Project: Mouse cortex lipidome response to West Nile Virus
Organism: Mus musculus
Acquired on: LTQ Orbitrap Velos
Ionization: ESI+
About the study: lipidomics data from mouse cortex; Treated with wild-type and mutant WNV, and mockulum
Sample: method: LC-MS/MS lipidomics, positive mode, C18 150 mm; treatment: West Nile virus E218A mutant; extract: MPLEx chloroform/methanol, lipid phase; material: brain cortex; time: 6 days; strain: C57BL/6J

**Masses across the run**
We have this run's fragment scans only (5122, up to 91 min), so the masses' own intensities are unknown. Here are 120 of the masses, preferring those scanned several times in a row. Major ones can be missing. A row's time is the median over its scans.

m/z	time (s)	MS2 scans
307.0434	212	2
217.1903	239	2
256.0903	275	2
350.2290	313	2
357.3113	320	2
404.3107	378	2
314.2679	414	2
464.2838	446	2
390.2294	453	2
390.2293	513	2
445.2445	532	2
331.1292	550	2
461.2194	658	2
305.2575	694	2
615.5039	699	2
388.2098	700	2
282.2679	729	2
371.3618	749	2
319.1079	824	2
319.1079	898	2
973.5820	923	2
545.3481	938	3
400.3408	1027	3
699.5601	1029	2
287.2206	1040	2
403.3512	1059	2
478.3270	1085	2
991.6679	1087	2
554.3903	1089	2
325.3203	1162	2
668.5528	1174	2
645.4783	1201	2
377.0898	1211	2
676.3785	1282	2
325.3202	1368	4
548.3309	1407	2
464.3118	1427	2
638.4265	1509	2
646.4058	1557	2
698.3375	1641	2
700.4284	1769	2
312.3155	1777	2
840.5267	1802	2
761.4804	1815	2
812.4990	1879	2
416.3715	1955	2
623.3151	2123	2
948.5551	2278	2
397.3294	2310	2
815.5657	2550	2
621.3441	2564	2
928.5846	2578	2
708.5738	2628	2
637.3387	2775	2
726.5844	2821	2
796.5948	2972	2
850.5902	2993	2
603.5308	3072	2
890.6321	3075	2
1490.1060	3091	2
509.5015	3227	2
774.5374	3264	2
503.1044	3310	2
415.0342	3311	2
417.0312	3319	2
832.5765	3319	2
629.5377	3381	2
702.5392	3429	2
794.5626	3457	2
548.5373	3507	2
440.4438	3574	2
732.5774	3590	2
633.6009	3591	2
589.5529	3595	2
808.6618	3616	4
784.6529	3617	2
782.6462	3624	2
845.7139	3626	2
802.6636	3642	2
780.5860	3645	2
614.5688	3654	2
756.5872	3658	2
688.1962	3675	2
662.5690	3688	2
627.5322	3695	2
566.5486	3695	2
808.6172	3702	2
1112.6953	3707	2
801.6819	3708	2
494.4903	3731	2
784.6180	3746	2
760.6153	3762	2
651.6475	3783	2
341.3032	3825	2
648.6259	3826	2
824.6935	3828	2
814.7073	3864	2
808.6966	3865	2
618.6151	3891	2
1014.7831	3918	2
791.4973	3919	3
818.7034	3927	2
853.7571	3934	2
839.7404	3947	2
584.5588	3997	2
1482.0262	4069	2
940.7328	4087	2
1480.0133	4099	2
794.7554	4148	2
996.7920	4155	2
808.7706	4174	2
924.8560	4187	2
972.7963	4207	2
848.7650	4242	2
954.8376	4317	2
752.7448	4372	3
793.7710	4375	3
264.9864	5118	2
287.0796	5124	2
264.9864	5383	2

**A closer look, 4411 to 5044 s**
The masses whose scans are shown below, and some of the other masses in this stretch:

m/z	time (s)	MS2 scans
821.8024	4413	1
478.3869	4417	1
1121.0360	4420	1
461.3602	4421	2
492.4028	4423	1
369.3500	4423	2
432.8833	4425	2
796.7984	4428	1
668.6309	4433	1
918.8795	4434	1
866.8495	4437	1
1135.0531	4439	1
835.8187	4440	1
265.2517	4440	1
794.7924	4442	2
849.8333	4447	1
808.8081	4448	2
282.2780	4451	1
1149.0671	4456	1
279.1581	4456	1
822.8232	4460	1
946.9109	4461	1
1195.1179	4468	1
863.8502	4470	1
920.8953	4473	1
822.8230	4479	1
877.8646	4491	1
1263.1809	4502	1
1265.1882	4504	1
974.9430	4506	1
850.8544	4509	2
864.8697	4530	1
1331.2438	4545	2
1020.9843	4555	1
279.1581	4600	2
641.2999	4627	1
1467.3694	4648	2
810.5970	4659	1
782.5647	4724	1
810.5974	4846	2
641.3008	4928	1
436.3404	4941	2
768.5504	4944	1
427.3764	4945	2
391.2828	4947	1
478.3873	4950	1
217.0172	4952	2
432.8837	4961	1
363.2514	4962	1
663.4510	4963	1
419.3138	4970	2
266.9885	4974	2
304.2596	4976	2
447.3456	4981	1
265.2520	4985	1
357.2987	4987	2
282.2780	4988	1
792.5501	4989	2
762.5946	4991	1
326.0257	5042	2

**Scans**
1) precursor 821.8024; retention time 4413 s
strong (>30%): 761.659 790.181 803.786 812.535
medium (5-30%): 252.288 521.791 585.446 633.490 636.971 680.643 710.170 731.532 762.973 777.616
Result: Tentative composition C52H105N2O4+. Another ion of the same compound would help confirm this.

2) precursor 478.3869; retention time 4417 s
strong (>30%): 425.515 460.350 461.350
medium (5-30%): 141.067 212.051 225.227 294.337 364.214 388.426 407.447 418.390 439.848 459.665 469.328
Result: Tentative composition C29H52NO4+.

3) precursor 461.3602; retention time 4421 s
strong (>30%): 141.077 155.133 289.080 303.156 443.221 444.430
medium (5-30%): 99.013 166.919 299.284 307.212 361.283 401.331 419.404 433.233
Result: Tentative composition C29H49O4+. A better scan would help confirm this. Some main peaks are unassigned, so the spectrum may be mixed.

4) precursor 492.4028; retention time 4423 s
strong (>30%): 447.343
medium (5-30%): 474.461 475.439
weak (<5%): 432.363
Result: Tentative composition C30H54NO4+. A better scan would help confirm this.

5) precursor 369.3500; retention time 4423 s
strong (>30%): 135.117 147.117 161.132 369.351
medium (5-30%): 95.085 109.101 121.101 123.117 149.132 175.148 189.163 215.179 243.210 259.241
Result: The ion is C27H45+. Likely class: Steroids and steroid derivatives.
Peaks:
- 95.085 = C7H11+
- 109.101 = C8H13+
- 121.101 = C9H13+
- 123.117 = C9H15+
- 135.117 = C10H15+
- 147.117 = C11H15+
- 149.132 = C11H17+
- 161.132 = C12H17+
- 175.148 = C13H19+
- 189.163 = C14H21+
- 215.179 = C16H23+
- 243.210 = C18H27+
- 259.241 = C19H31+
- 369.351 = C27H45+ precursor

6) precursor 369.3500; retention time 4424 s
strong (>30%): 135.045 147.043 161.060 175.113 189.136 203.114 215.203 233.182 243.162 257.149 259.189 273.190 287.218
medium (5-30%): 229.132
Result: The ion is C27H45+. A better scan would help confirm this. Some main peaks are unassigned, so the spectrum may be mixed.

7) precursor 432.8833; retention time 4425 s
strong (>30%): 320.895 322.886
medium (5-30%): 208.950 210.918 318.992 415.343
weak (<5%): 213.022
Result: Reads as inorganic or metal-containing ion. A better scan would help confirm this.

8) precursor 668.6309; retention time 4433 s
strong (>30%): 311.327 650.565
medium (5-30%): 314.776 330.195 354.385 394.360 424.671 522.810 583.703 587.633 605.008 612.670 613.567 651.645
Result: Tentative composition C45H82NO2+. A better scan would help confirm this.

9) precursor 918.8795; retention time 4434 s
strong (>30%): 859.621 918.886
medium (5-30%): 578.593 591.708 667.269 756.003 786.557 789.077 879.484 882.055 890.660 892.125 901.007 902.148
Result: Tentative composition C59H116NO5+. A better scan would help confirm this. Some main peaks are unassigned, so the spectrum may be mixed.

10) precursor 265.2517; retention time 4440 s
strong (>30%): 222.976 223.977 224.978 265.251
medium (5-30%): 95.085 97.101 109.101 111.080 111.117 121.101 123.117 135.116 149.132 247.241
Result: The ion is C18H33O+. Likely class: Fatty Acyls.
Peaks:
- 95.085 = C7H11+
- 97.101 = C7H13+
- 109.101 = C8H13+
- 111.080 = C7H11O+
- 111.117 = C8H15+
- 121.101 = C9H13+
- 123.117 = C9H15+
- 135.116 = C10H15+
- 149.132 = C11H17+
- 247.241 = C18H31+
- 265.251 = C18H33O+ precursor

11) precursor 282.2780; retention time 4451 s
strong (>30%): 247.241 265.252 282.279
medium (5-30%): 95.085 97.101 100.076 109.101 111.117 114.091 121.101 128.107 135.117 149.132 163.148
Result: Tentatively the lipid FA 18:1 amide (C18H35NO, [M+H]+).
Peaks:
- 95.085 = C7H11+
- 97.101 = C7H13+
- 100.076 = C5H10NO+
- 109.101 = C8H13+
- 111.117 = C8H15+
- 114.091 = C6H12NO+
- 121.101 = C9H13+
- 128.107 = C7H14NO+
- 135.117 = C10H15+
- 149.132 = C11H17+
- 247.241 = C18H31+
- 265.252 = C18H33O+
- 282.279 = C18H36NO+ precursor

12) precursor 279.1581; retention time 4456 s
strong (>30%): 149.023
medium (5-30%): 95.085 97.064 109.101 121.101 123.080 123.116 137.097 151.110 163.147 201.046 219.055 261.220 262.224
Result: C16H23O4+; most likely C16H22O4 as [M+H]+. No structure assigned. Likely class: Benzene and substituted derivatives.
Peaks:
- 95.085 = C7H11+
- 97.064 = C6H9O+
- 109.101 = C8H13+
- 121.101 = C9H13+
- 123.080 = C8H11O+
- 123.116 = C9H15+
- 137.097 = C9H13O+
- 149.023 = C8H5O3+
- 163.147 = C12H19+

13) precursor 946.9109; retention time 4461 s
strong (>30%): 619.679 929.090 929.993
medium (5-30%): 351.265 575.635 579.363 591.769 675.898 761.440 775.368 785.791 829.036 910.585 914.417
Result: Tentative composition C61H120NO5+. A better scan would help confirm this.

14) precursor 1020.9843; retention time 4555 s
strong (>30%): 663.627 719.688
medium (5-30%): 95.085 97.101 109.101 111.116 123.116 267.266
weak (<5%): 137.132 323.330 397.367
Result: Level 3: TG 62:0 | C65H126O6 | [M+NH4]+.
Peaks:
- 95.085 = C7H11+
- 97.101 = C7H13+
- 109.101 = C8H13+
- 111.116 = C8H15+
- 123.116 = C9H15+
- 137.132 = C10H17+
- 323.330 = C22H43O+
- 663.627 = C43H83O4+
- 719.688 = C47H91O4+

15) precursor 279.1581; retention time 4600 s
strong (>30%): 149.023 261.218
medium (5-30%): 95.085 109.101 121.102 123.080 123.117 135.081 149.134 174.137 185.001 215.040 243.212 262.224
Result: C16H23O4+; most likely C16H22O4 as [M+H]+. No structure assigned. Likely class: Benzene and substituted derivatives.
Peaks:
- 95.085 = C7H11+
- 109.101 = C8H13+
- 121.102 = C9H13+
- 123.080 = C8H11O+
- 123.117 = C9H15+
- 135.081 = C9H11O+
- 149.023 = C8H5O3+

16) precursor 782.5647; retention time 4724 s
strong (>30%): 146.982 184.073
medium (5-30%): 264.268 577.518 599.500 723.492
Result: The ion is C42H82NNaO8P+. Likely class: Glycerophospholipids.
Peaks:
- 146.982 = C2H5NaO4P+
- 264.268 = C18H34N+
- 577.518 = C37H69O4+
- 723.492 = C39H73NaO8P+

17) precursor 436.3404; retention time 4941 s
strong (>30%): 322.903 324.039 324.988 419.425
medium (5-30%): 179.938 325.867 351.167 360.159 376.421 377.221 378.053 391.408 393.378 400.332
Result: Tentative composition C26H46NO4+. Some main peaks are unassigned, so the spectrum may be mixed.

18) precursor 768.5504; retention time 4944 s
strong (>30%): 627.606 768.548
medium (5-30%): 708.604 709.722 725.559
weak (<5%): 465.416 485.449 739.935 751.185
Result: Tentative composition C43H79NO8P+. Some main peaks are unassigned, so the spectrum may be mixed.

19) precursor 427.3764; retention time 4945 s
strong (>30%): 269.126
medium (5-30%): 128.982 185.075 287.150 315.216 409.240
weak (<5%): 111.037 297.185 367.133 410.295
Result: The ion is C26H51O4+. A better scan would help confirm this. Some main peaks are unassigned, so the spectrum may be mixed.

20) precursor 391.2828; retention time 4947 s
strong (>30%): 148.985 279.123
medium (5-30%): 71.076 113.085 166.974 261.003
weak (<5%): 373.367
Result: Tentative composition C24H39O4+. A better scan would help confirm this. Some main peaks are unassigned, so the spectrum may be mixed.

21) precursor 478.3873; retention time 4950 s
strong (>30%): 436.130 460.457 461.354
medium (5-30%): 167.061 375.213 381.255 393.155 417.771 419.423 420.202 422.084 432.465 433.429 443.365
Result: Tentative composition C29H52NO4+.

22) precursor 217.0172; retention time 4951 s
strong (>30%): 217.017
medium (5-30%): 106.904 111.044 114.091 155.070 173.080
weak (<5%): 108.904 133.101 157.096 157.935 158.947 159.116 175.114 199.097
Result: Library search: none. No formula scored well. By mass alone: 111.044 C6H7O2+.

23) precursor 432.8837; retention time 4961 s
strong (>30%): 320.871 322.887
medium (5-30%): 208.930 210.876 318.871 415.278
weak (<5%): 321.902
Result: Reads as inorganic or metal-containing ion. A better scan would help confirm this.

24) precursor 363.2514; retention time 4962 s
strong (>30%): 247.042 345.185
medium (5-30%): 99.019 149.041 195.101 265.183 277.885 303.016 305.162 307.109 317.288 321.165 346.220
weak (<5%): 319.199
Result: Tentative composition C22H35O4+. A better scan would help confirm this. Some main peaks are unassigned, so the spectrum may be mixed.

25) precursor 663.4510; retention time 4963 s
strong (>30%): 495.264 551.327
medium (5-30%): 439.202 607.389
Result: [M+H]+ of C42H63O4P, probably Tris(2,4-di-tert-butylphenyl)phosphate, CC(C)(C)c1ccc(OP(=O)(Oc2ccc(C(C)(C)C)cc2C(C)(C)C)Oc2ccc(C(C)(C)C)cc2C(C)(C)C)c(C(C)(C)C)c1. Likely class: Organic phosphoric acids and derivatives.
Peaks:
- 439.202 = C26H32O4P+
- 495.264 = C30H40O4P+
- 551.327 = C34H48O4P+
- 607.389 = C38H56O4P+
Structure candidates for C42H63O4P [M+H]+, most likely first:
- Tris(2,4-di-tert-butylphenyl)phosphate, CC(C)(C)c1ccc(OP(=O)(Oc2ccc(C(C)(C)C)cc2C(C)(C)C)Oc2ccc(C(C)(C)C)cc2C(C)(C)C)c(C(C)(C)C)c1, p=0.80
- tris(3,5-ditert-butylphenyl) phosphate, CC(C)(C)c1cc(OP(=O)(Oc2cc(C(C)(C)C)cc(C(C)(C)C)c2)Oc2cc(C(C)(C)C)cc(C(C)(C)C)c2)cc(C(C)(C)C)c1, p=0.04
- other, p=0.16

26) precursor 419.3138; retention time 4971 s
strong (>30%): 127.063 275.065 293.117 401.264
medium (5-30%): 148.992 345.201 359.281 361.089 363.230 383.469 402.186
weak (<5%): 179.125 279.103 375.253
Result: Tentative composition C26H43O4+. A better scan would help confirm this. Some main peaks are unassigned, so the spectrum may be mixed.

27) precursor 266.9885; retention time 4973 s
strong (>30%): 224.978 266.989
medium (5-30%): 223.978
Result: Reads as inorganic or metal-containing ion.

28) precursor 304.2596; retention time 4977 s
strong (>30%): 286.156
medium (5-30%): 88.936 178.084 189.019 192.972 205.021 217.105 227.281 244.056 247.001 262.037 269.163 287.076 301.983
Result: The ion is C18H35NNaO+. Another ion of the same compound would help confirm this.

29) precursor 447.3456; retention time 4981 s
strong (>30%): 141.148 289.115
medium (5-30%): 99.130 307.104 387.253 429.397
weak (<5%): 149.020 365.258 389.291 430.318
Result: Tentative composition C28H47O4+. A better scan would help confirm this. Some main peaks are unassigned, so the spectrum may be mixed.

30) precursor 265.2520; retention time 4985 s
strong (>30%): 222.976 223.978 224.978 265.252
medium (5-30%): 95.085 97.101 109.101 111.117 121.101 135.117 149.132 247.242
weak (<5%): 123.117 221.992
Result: The ion is C18H33O+. Some main peaks are unassigned, so the spectrum may be mixed.

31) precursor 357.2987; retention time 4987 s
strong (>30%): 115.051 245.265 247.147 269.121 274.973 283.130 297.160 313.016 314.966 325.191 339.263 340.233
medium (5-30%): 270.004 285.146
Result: Tentative composition C21H41O4+. A better scan would help confirm this.

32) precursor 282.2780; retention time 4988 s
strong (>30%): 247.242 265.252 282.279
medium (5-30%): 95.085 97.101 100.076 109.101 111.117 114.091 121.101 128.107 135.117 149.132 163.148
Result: Tentatively the lipid FA 18:1 amide (C18H35NO, [M+H]+).
Peaks:
- 95.085 = C7H11+
- 97.101 = C7H13+
- 100.076 = C5H10NO+
- 109.101 = C8H13+
- 111.117 = C8H15+
- 114.091 = C6H12NO+
- 121.101 = C9H13+
- 128.107 = C7H14NO+
- 135.117 = C10H15+
- 149.132 = C11H17+
- 247.242 = C18H31+
- 265.252 = C18H33O+
- 282.279 = C18H36NO+ precursor

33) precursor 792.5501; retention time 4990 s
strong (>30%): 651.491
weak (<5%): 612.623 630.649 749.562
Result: The ion is C45H79NO8P+. Likely class: Glycerophospholipids. A better scan would help confirm this.
Peaks:
- 651.491 = C42H68O3P+

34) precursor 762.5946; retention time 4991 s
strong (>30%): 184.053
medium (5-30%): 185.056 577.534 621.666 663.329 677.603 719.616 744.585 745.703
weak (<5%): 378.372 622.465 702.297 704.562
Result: Tentative composition C42H85NO8P+. A better scan would help confirm this.

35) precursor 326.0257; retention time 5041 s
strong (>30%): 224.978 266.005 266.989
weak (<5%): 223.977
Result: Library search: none. Candidate ion formulas, none certain: C12H12N3O4S2+, score 0.12. Precursor loses C2H4O2 to 266.005.

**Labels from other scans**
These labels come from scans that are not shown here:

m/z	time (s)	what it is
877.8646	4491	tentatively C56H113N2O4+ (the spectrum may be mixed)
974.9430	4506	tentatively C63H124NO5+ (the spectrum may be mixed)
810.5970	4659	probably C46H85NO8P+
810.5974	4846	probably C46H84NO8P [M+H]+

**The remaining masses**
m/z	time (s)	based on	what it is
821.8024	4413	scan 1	tentatively C52H105N2O4+
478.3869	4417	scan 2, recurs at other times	tentatively C29H52NO4+ (perhaps background, or a peak's tail)
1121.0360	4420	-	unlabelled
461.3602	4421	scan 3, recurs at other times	tentatively C29H49O4+ (the spectrum may be mixed) (perhaps background, or a peak's tail)
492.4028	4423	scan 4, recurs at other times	tentatively C30H54NO4+ (perhaps background, or a peak's tail)
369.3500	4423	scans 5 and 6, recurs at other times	C27H45+ (perhaps background, or a peak's tail)
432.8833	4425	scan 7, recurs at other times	probably an inorganic or metal-containing ion (perhaps background, or a peak's tail)
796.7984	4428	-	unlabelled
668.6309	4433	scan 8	tentatively C45H82NO2+
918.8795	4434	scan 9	tentatively C59H116NO5+ (the spectrum may be mixed)
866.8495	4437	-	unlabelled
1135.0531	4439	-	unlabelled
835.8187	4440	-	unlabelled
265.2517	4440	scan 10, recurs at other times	C18H33O+ (perhaps background, or a peak's tail)
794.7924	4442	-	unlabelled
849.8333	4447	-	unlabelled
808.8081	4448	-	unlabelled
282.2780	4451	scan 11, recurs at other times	tentatively FA 18:1 amide, C18H35NO [M+H]+, usually a lab contaminant (perhaps background, or a peak's tail)
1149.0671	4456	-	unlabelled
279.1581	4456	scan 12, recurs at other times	probably C16H22O4 [M+H]+ (perhaps background, or a peak's tail)
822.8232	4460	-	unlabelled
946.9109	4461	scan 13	tentatively C61H120NO5+
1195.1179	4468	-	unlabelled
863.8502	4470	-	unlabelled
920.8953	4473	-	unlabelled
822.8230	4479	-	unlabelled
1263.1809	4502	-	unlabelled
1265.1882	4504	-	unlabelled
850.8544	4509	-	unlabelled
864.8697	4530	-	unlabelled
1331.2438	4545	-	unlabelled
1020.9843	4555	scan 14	TG 62:0, C65H126O6 [M+NH4]+
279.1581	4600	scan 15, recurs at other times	probably C16H22O4 [M+H]+ (perhaps background, or a peak's tail)
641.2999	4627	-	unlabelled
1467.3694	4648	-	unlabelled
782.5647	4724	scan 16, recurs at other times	C42H82NNaO8P+ (perhaps background, or a peak's tail)
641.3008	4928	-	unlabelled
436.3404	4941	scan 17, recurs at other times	tentatively C26H46NO4+ (the spectrum may be mixed) (perhaps background, or a peak's tail)
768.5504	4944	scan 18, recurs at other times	tentatively C43H79NO8P+ (the spectrum may be mixed) (perhaps background, or a peak's tail)
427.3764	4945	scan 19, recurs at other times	probably C26H51O4+ (the spectrum may be mixed) (perhaps background, or a peak's tail)
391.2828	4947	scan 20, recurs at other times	tentatively C24H39O4+ (the spectrum may be mixed) (perhaps background, or a peak's tail)
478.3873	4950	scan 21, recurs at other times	tentatively C29H52NO4+ (perhaps background, or a peak's tail)
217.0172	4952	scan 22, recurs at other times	unlabelled (perhaps background, or a peak's tail)
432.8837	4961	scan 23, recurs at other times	probably an inorganic or metal-containing ion (perhaps background, or a peak's tail)
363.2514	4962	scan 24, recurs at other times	tentatively C22H35O4+ (the spectrum may be mixed) (perhaps background, or a peak's tail)
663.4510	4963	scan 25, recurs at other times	likely Tris(2,4-di-tert-butylphenyl)phosphate, C42H63O4P [M+H]+, usually a lab contaminant (perhaps background, or a peak's tail)
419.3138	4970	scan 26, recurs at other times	tentatively C26H43O4+ (the spectrum may be mixed) (perhaps background, or a peak's tail)
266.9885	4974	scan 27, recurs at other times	probably an inorganic or metal-containing ion (perhaps background, or a peak's tail)
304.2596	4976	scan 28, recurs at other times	probably C18H35NNaO+ (perhaps background, or a peak's tail)
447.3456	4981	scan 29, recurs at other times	tentatively C28H47O4+ (the spectrum may be mixed) (perhaps background, or a peak's tail)
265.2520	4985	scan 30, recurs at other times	probably C18H33O+ (the spectrum may be mixed) (perhaps background, or a peak's tail)
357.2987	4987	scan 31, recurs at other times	tentatively C21H41O4+ (perhaps background, or a peak's tail)
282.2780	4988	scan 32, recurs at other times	tentatively FA 18:1 amide, C18H35NO [M+H]+, usually a lab contaminant (perhaps background, or a peak's tail)
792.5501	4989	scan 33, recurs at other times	probably C45H79NO8P+ (perhaps background, or a peak's tail)
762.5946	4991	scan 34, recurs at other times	tentatively C42H85NO8P+ (perhaps background, or a peak's tail)
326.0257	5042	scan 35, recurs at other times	unlabelled (perhaps background, or a peak's tail)